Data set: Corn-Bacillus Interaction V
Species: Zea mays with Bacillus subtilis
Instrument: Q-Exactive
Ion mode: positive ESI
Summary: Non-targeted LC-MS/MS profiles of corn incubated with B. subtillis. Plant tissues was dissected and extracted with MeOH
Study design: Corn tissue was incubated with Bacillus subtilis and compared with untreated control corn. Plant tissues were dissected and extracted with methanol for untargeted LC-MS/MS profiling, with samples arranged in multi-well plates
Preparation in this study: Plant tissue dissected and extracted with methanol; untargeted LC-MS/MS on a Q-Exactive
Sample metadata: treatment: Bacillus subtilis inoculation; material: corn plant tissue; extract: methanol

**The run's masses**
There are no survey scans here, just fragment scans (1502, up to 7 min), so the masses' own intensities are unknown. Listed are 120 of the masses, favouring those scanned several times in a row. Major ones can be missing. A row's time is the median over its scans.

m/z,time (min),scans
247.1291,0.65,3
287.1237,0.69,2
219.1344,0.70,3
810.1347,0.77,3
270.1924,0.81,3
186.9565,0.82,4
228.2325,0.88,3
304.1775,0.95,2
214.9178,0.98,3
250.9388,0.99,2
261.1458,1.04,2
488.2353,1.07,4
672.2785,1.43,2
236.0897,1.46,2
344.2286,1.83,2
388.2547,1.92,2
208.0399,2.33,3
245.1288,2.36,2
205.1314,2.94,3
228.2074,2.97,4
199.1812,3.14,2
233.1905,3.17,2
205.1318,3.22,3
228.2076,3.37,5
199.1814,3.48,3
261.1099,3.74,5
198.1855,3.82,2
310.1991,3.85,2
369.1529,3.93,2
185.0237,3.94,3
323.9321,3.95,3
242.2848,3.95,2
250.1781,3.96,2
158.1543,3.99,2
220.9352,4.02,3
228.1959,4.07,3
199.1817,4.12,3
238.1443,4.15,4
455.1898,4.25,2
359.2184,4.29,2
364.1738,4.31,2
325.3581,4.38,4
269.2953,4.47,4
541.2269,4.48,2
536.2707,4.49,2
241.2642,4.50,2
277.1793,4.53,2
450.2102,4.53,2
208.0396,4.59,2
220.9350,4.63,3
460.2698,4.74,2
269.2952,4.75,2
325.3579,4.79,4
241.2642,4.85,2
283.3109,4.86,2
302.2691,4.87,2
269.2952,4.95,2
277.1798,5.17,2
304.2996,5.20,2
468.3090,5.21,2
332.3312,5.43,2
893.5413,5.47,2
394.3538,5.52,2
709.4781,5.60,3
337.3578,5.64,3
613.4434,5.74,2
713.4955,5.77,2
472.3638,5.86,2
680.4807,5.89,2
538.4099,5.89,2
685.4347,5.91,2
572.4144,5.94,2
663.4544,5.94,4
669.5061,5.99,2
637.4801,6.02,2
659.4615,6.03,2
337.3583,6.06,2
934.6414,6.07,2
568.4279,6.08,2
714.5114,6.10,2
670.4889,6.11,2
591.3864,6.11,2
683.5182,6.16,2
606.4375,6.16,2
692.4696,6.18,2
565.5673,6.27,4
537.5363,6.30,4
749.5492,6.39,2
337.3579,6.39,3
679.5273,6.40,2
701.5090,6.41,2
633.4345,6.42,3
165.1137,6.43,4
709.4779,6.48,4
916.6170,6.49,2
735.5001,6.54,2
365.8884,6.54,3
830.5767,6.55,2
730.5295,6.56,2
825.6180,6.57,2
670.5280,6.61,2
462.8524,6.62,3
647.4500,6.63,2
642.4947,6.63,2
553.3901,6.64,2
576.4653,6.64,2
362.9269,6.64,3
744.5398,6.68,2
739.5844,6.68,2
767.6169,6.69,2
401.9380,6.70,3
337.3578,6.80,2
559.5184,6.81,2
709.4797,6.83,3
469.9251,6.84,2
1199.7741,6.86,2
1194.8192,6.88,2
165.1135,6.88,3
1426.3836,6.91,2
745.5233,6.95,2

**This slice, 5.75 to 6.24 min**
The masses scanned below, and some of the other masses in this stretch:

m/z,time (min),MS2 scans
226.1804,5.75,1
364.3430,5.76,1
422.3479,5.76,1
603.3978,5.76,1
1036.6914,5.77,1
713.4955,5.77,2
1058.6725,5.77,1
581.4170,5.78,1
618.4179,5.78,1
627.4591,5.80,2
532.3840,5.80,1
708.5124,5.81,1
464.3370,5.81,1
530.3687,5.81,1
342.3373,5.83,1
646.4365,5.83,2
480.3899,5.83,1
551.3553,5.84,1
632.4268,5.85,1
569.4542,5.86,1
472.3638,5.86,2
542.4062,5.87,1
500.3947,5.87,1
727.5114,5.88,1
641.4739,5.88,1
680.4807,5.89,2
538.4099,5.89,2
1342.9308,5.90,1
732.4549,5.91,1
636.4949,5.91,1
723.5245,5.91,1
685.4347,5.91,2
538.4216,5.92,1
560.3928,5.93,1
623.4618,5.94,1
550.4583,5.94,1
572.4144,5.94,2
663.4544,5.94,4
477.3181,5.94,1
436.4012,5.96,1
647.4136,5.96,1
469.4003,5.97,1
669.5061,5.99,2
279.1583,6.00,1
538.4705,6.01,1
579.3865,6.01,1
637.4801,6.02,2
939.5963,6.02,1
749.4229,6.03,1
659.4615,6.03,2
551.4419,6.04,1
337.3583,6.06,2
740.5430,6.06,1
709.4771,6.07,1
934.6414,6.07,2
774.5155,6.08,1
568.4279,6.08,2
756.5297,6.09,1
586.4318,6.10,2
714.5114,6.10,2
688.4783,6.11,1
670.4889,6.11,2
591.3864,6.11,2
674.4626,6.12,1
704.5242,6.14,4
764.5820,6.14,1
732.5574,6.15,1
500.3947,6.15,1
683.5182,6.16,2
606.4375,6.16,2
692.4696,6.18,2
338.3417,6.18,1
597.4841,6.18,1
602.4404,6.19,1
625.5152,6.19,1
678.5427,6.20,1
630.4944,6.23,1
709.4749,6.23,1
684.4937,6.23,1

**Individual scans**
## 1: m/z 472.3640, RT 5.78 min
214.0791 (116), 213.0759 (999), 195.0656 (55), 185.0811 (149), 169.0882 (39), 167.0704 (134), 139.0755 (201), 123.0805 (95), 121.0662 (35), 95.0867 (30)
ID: Best ion formula, uncertain: C26H50NO6+. This ion alone may not settle the call.
Assigned peaks: 213.0759: C10H13O5+ | 195.0656: C10H11O4+ | 185.0811: C9H13O4+ | 167.0704: C9H11O3+ | 139.0755: C8H11O2+ | 123.0805: C8H11O+

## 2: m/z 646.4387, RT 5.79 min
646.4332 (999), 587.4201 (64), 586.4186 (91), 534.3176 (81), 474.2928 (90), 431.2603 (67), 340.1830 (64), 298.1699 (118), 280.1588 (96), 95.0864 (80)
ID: Mass differences fit C2H4O2 to 586.4186. No confident formula. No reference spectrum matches.

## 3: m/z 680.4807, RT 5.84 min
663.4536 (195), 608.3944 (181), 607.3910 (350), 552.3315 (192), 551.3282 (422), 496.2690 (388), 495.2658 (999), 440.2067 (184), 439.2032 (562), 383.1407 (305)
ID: Likely Tris(2,4-di-tert-butylphenyl)phosphate, CC(C)(C)c1ccc(OP(=O)(Oc2ccc(C(C)(C)C)cc2C(C)(C)C)Oc2ccc(C(C)(C)C)cc2C(C)(C)C)c(C(C)(C)C)c1 (C42H63O4P, [M+NH4]+). Likely class: Organic phosphoric acids and derivatives.
Assigned peaks: 663.4536: C42H64O4P+ | 607.3910: C38H56O4P+ | 551.3282: C34H48O4P+ | 495.2658: C30H40O4P+ | 439.2032: C26H32O4P+ | 383.1407: C22H24O4P+
Ranked candidates for C42H63O4P [M+NH4]+: Tris(2,4-di-tert-butylphenyl)phosphate, CC(C)(C)c1ccc(OP(=O)(Oc2ccc(C(C)(C)C)cc2C(C)(C)C)Oc2ccc(C(C)(C)C)cc2C(C)(C)C)c(C(C)(C)C)c1 (0.86) | something else (0.14)

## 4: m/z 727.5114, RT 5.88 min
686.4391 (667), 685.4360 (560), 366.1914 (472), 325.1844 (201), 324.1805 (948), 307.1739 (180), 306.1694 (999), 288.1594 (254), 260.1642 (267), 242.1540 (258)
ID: Best ion formula, uncertain: C40H73NO8P+. What was isolated is the M+1 isotope of that ion.

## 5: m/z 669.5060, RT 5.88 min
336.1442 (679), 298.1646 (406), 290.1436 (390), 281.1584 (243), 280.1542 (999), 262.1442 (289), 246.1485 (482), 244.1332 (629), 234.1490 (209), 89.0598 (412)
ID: Low-mass fragments fit 89.0598 C4H9O2+. Possible markers: 89.0598 (polyethylene glycol unit). No confident formula. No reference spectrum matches.

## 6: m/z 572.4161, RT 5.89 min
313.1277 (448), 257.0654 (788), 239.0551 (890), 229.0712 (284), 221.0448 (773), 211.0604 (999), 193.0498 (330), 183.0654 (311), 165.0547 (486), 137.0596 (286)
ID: Best ion formula, uncertain: C31H58NO8+.
Assigned peaks: 313.1277: C15H21O7+ | 257.0654: C11H13O7+ | 239.0551: C11H11O6+ | 229.0712: C10H13O6+ | 221.0448: C11H9O5+ | 211.0604: C10H11O5+ | 193.0498: C10H9O4+ | 183.0654: C9H11O4+ | 165.0547: C9H9O3+ | 137.0596: C8H9O2+

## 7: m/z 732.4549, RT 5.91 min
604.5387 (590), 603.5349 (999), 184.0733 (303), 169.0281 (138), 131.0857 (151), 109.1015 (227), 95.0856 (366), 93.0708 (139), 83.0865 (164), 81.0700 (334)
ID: Low-mass fragments fit 131.0857 C10H11+, 109.1015 C8H13+, 95.0856 C7H11+, 81.0700 C6H9+. No confident formula. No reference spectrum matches.

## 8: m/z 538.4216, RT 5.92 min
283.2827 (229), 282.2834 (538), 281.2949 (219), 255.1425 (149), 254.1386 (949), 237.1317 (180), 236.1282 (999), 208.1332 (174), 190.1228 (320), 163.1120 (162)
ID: Low-mass fragments fit 163.1120 C11H15O+. No confident formula. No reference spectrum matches.

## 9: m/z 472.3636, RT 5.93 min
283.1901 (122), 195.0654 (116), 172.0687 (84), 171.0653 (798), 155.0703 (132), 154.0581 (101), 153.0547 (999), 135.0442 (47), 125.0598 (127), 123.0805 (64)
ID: Low-mass fragments fit 155.0703 C8H11O3+, 153.0547 C8H9O3+, 125.0598 C7H9O2+, 123.0805 C8H11O+. No confident formula. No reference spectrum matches.

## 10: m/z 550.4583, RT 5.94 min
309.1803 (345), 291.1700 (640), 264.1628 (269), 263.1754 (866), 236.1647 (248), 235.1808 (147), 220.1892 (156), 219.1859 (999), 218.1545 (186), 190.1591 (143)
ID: Candidate ion formulas, none certain: C32H60N3O4+ 0.13. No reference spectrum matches.

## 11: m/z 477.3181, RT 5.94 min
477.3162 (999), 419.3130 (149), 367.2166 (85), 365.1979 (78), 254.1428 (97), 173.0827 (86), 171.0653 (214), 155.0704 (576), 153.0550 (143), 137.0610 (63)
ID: Low-mass fragments fit 155.0704 C8H11O3+, 153.0550 C8H9O3+. No confident formula. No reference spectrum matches.

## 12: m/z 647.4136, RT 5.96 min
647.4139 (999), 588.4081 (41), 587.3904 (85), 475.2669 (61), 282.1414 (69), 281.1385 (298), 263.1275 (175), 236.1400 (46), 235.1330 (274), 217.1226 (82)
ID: Best ion formula, uncertain: C35H60NaO9+.
Assigned peaks: 647.4139: C35H60NaO9+ (precursor) | 587.3904: C33H56NaO7+ | 475.2669: C25H40NaO7+ | 281.1385: C15H21O5+ | 263.1275: C15H19O4+ | 236.1400: C14H20O3+• | 235.1330: C14H19O3+ | 217.1226: C14H17O2+

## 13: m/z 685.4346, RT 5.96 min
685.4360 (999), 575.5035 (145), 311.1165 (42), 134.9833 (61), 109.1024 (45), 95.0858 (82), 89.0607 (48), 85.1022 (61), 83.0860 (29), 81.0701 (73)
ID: Comes out with scan 3, and the two masses fit one molecule, C42H63O4P, as [M+NH4]+ there and [M+Na]+ here. That would make the ion C42H63NaO4P+.

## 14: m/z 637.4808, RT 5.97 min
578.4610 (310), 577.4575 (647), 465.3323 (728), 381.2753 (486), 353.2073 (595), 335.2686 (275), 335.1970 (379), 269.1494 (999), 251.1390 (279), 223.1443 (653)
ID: Mass differences fit C2H4O2 to 577.4575. Candidate ion formulas, none certain: C36H65N2O7+ 0.16. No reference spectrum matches.

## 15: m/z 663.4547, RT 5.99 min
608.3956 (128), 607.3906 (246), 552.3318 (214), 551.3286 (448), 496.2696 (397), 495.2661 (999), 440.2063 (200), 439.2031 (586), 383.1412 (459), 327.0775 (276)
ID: Comes out with scan 3, and the two masses fit one molecule, C42H63O4P, as [M+NH4]+ there and [M+H]+ here. Putatively Tris(2,4-di-tert-butylphenyl)phosphate (C42H63O4P, [M+H]+): CC(C)(C)c1ccc(OP(=O)(Oc2ccc(C(C)(C)C)cc2C(C)(C)C)Oc2ccc(C(C)(C)C)cc2C(C)(C)C)c(C(C)(C)C)c1. Belongs to Organic acids and derivatives > Organic phosphoric acids and derivatives.
Assigned peaks: 607.3906: C38H56O4P+ | 551.3286: C34H48O4P+ | 495.2661: C30H40O4P+ | 439.2031: C26H32O4P+ | 383.1412: C22H24O4P+ | 327.0775: C18H16O4P+

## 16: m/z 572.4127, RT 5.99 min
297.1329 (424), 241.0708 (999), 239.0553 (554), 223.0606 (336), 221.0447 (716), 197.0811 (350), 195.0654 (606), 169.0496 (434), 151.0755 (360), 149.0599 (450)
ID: Best ion formula, uncertain: C31H58NO8+.
Assigned peaks: 297.1329: C15H21O6+ | 241.0708: C11H13O6+ | 239.0553: C11H11O6+ | 223.0606: C11H11O5+ | 221.0447: C11H9O5+ | 197.0811: C10H13O4+ | 195.0654: C10H11O4+ | 169.0496: C8H9O4+ | 151.0755: C9H11O2+ | 149.0599: C9H9O2+

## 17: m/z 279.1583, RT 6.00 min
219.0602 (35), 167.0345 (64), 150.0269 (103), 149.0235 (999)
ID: Best ion formula, uncertain: C16H23O4+. Likely class: Benzene and substituted derivatives.
Assigned peaks: 167.0345: C8H7O4+ | 149.0235: C8H5O3+
Ranked candidates for C16H22O4 [M+H]+: Dibutyl phthalate, CCCCOC(=O)c1ccccc1C(=O)OCCCC (0.11) | something else (0.89)

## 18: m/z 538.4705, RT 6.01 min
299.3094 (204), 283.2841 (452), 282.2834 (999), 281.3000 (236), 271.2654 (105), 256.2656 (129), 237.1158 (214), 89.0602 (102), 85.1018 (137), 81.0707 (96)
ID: Low-mass fragments fit 89.0602 C4H9O2+, 85.1018 C6H13+. No confident formula. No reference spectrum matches.

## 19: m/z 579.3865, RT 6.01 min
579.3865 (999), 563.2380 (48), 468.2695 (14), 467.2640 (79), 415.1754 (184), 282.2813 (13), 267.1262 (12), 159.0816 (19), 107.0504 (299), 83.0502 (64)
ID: Composition C31H56NaO8+; not identified further. This ion alone may not settle the call.

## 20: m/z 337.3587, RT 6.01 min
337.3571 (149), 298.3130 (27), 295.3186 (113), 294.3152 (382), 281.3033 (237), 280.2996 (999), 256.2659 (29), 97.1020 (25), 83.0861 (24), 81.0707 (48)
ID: Composition C22H45N2+; not identified further.
Assigned peaks: 337.3571: C22H45N2+ (precursor) | 294.3152: C20H40N+ | 280.2996: C19H38N+ | 81.0707: C6H9+

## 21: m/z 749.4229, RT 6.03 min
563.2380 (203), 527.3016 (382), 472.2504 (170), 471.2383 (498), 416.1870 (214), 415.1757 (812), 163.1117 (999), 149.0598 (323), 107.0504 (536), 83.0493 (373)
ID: Low-mass fragments fit 163.1117 C11H15O+, 83.0493 C5H7O+. No confident formula. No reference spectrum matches.

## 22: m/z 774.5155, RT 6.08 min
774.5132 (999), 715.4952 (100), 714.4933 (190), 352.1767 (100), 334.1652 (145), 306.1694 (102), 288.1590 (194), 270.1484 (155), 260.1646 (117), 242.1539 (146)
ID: Mass differences fit C2H4O2 to 714.4933. No confident formula. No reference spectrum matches.

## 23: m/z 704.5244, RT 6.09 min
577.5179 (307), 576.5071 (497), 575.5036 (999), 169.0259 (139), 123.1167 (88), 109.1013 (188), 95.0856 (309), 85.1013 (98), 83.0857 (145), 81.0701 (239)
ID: Likely formula C38H71O8P ([M+NH4]+, ion C38H75NO8P+). Likely class: Glycerophospholipids.
Assigned peaks: 577.5179: C37H69O4+ | 575.5036: C37H67O4+ | 169.0259: C4H10O5P+ | 123.1167: C9H15+ | 109.1013: C8H13+ | 95.0856: C7H11+ | 85.1013: C6H13+ | 83.0857: C6H11+ | 81.0701: C6H9+

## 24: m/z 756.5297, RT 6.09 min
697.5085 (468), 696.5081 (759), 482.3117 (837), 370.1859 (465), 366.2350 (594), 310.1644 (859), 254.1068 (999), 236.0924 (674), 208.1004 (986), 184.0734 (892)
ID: Mass differences fit C2H4O2 to 696.5081. No confident formula. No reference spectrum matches.

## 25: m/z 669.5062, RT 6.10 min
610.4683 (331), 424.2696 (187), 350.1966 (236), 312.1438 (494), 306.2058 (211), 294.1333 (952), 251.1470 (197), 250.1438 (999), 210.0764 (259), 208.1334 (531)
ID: Best ion formula, uncertain: C37H69N2O8+. This ion alone may not settle the call.
Assigned peaks: 610.4683: C35H64NO7+ | 424.2696: C23H38NO6+ | 350.1966: C19H28NO5+ | 312.1438: C15H22NO6+ | 306.2058: C18H28NO3+ | 294.1333: C15H20NO5+ | 250.1438: C14H20NO3+ | 210.0764: C10H12NO4+ | 208.1334: C12H18NO2+

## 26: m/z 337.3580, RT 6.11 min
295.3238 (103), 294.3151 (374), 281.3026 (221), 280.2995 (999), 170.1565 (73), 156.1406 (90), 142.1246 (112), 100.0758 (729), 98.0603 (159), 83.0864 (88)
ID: Low-mass fragments fit 100.0758 C5H10NO+, 98.0603 C5H8NO+. No confident formula. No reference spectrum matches.

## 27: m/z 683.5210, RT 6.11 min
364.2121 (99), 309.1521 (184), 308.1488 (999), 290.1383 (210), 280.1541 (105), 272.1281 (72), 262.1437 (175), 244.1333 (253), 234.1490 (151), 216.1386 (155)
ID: Best ion formula, uncertain: C38H71N2O8+.
Assigned peaks: 364.2121: C20H30NO5+ | 308.1488: C16H22NO5+ | 290.1383: C16H20NO4+ | 280.1541: C15H22NO4+ | 272.1281: C16H18NO3+ | 262.1437: C15H20NO3+ | 244.1333: C15H18NO2+ | 234.1490: C14H20NO2+ | 216.1386: C14H18NO+

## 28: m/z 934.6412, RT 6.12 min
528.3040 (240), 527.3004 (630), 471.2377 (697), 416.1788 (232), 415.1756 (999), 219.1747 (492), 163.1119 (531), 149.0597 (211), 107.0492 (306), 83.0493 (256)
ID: Likely CC(C)(C)c1cc(CCC(=O)OCC(CO)(COC(=O)CCc2cc(C(C)(C)C)c(O)c(C(C)(C)C)c2)COC(=O)CCc2cc(C(C)(C)C)c(O)c(C(C)(C)C)c2)cc(C(C)(C)C)c1O (C56H84O10, [M+NH4]+).
Assigned peaks: 527.3004: C31H43O7+ | 471.2377: C27H35O7+ | 415.1756: C23H27O7+ | 219.1747: C15H23O+ (piece *Cc1cc(C(C)(C)C)c(O)c(C(C)(C)C)c1) | 163.1119: C11H15O+ | 149.0597: C9H9O2+ | 107.0492: C7H7O+ hydroxybenzyl | 83.0493: C5H7O+
Ranked candidates for C56H84O10 [M+NH4]+: CC(C)(C)c1cc(CCC(=O)OCC(CO)(COC(=O)CCc2cc(C(C)(C)C)c(O)c(C(C)(C)C)c2)COC(=O)CCc2cc(C(C)(C)C)c(O)c(C(C)(C)C)c2)cc(C(C)(C)C)c1O (0.74) | something else (0.26)

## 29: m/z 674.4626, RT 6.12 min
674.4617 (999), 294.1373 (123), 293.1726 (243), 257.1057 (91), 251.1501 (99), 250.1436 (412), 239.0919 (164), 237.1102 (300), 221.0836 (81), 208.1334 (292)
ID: Best ion formula, uncertain: C37H65NNaO8+. This ion alone may not settle the call.
Assigned peaks: 674.4617: C37H65NNaO8+ (precursor) | 293.1726: C15H26NaO4+ | 257.1057: C15H15NO3+• | 251.1501: C11H23O6+ | 250.1436: C14H20NO3+ | 239.0919: C12H15O5+ | 237.1102: C11H18NaO4+ | 221.0836: C15H11NO+• | 208.1334: C12H18NO2+

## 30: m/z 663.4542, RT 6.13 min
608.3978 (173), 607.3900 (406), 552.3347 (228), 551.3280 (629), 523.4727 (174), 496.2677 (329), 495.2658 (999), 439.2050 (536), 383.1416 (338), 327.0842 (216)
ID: This mass peaks at the same time as that of scan 3, and together they fit one molecule, C42H63O4P, as [M+NH4]+ there and [M+H]+ here. [M+H]+ of Tris(2,4-di-tert-butylphenyl)phosphate (C42H63O4P); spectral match. CC(C)(C)c1ccc(OP(=O)(Oc2ccc(C(C)(C)C)cc2C(C)(C)C)Oc2ccc(C(C)(C)C)cc2C(C)(C)C)c(C(C)(C)C)c1. (Organic acids and derivatives / Organic phosphoric acids and derivatives).
Assigned peaks: 608.3978: C38H57O4P+• | 607.3900: C38H56O4P+ | 552.3347: C34H49O4P+• | 551.3280: C34H48O4P+ | 495.2658: C30H40O4P+ | 439.2050: C26H32O4P+ | 383.1416: C22H24O4P+

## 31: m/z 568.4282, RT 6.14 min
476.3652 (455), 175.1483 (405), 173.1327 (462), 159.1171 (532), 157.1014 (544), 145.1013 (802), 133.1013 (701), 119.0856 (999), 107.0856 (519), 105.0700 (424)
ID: Low-mass fragments fit 173.1327 C13H17+, 159.1171 C12H15+, 157.1014 C12H13+, 145.1013 C11H13+, 133.1013 C10H13+, 119.0856 C9H11+, 107.0856 C8H11+, 105.0700 C8H9+. Candidate ion formulas, none certain: C36H59NO2P+ 0.15. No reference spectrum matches.

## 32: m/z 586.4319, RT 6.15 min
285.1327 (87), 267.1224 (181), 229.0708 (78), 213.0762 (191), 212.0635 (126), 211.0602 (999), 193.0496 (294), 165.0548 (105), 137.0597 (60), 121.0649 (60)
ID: Best ion formula, uncertain: C32H60NO8+.
Assigned peaks: 285.1327: C14H21O6+ | 267.1224: C14H19O5+ | 229.0708: C10H13O6+ | 213.0762: C10H13O5+ | 211.0602: C10H11O5+ | 193.0496: C10H9O4+ | 165.0548: C9H9O3+ | 137.0597: C8H9O2+ | 121.0649: C8H9O+

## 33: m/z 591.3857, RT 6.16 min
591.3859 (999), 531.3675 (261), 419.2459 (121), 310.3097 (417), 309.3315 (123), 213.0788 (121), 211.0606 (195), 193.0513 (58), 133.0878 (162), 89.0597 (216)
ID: Best ion formula, uncertain: C32H56NaO8+. This ion alone may not settle the call.

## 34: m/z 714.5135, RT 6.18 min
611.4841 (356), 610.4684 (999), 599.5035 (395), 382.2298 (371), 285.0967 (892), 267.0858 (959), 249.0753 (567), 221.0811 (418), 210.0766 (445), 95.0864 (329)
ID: No confident formula. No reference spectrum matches.

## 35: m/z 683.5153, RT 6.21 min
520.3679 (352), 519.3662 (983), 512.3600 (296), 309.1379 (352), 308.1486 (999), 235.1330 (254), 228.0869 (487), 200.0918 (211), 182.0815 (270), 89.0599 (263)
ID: Low-mass fragments fit 89.0599 C4H9O2+. Possible markers: 89.0599 (polyethylene glycol unit). No confident formula. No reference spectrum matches.

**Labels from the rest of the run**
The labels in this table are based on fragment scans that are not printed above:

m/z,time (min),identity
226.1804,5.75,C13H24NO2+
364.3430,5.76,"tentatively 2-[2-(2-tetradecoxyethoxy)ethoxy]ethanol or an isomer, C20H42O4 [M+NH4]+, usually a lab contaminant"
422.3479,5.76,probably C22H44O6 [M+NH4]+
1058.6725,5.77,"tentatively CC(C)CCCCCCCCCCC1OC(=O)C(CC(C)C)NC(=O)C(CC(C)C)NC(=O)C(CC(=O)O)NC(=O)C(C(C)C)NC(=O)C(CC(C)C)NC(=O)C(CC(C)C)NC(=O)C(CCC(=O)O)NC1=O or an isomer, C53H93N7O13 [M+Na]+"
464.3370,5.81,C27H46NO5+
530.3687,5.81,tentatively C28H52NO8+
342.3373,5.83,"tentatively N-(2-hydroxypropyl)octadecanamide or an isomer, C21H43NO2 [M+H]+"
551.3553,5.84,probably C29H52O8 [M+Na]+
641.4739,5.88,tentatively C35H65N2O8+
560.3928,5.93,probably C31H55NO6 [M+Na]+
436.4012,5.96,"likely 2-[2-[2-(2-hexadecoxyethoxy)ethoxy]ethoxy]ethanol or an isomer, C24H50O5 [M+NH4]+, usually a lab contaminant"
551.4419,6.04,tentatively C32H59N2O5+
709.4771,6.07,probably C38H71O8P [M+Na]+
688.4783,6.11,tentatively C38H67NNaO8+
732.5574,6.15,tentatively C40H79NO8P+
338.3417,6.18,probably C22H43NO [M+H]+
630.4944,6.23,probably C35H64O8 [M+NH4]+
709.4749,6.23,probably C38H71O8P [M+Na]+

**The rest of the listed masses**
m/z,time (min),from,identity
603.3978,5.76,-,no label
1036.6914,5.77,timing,probably [M+H]+ of the molecule that gives 1058.6725 (C53H93N7O13)
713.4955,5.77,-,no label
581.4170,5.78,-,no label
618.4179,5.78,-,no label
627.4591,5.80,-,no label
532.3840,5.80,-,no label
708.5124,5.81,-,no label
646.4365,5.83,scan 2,no label
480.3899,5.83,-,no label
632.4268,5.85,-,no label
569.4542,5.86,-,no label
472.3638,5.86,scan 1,tentatively C26H50NO6+
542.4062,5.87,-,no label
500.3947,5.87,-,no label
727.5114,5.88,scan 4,perhaps an isotope peak of C40H73NO8P+
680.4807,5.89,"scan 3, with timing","probably [M+NH4]+ of the molecule that gives 663.4544 (putatively Tris(2,4-di-tert-butylphenyl)phosphate), usually a lab contaminant"
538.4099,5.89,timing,probably [M+H]+ of the molecule that gives 560.3928 (C31H55NO6)
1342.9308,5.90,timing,"probably [2M+NH4]+ of the molecule that gives 663.4544 (putatively Tris(2,4-di-tert-butylphenyl)phosphate), usually a lab contaminant"
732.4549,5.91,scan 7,no label
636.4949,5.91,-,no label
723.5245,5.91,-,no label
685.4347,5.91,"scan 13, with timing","probably [M+Na]+ of the molecule that gives 663.4544 (putatively Tris(2,4-di-tert-butylphenyl)phosphate), usually a lab contaminant"
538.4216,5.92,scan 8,no label
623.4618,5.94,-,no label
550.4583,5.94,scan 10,no label
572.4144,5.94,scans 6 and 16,tentatively C31H58NO8+
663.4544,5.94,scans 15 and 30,"putatively Tris(2,4-di-tert-butylphenyl)phosphate, C42H63O4P [M+H]+, usually a lab contaminant"
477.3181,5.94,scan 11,no label
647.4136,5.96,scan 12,tentatively C35H60NaO9+
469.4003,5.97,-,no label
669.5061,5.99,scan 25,tentatively C37H69N2O8+
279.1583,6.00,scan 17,tentatively C16H23O4+
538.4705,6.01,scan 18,no label
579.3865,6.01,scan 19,probably C31H56NaO8+
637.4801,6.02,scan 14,no label
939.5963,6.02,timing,"probably [M+Na]+ of the molecule that gives 934.6414 (C56H84O10), usually a lab contaminant"
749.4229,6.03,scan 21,no label
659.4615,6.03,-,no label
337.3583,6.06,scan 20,C22H45N2+
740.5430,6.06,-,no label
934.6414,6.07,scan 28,"likely CC(C)(C)c1cc(CCC(=O)OCC(CO)(COC(=O)CCc2cc(C(C)(C)C)c(O)c(C(C)(C)C)c2)COC(=O)CCc2cc(C(C)(C)C)c(O)c(C(C)(C)C)c2)cc(C(C)(C)C)c1O, C56H84O10 [M+NH4]+, usually a lab contaminant"
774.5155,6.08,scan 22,no label
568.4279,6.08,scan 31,no label
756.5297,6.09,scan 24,no label
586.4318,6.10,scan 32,tentatively C32H60NO8+
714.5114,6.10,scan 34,no label
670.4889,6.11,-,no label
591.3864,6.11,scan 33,tentatively C32H56NaO8+
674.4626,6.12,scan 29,tentatively C37H65NNaO8+
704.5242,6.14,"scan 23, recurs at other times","probably C38H71O8P [M+NH4]+ (perhaps background, or a peak's tail)"
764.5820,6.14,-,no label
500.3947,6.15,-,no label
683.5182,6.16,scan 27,tentatively C38H71N2O8+
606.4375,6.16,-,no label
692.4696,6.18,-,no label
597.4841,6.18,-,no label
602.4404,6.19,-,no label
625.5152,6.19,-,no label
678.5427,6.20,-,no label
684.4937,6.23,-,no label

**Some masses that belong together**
- At 5.77 min, 2 masses probably come from one molecule, tentatively CC(C)CCCCCCCCCCC1OC(=O)C(CC(C)C)NC(=O)C(CC(C)C)NC(=O)C(CC(=O)O)NC(=O)C(C(C)C)NC(=O)C(CC(C)C)NC(=O)C(CC(C)C)NC(=O)C(CCC(=O)O)NC1=O or an isomer (C53H93N7O13): 1058.6725 [M+Na]+ and 1036.6914 [M+H]+.
- At 5.93 min, 2 masses probably come from one molecule, C31H55NO6: 560.3928 [M+Na]+ and 538.4099 [M+H]+.
- At 5.94 min, 4 masses probably come from one molecule, putatively Tris(2,4-di-tert-butylphenyl)phosphate (C42H63O4P), usually a lab contaminant: 663.4544 [M+H]+, 685.4347 [M+Na]+, 680.4807 [M+NH4]+ and 1342.9308 [2M+NH4]+.
- At 6.07 min, 2 masses probably come from one molecule, likely CC(C)(C)c1cc(CCC(=O)OCC(CO)(COC(=O)CCc2cc(C(C)(C)C)c(O)c(C(C)(C)C)c2)COC(=O)CCc2cc(C(C)(C)C)c(O)c(C(C)(C)C)c2)cc(C(C)(C)C)c1O (C56H84O10), usually a lab contaminant: 934.6414 [M+NH4]+ and 939.5963 [M+Na]+.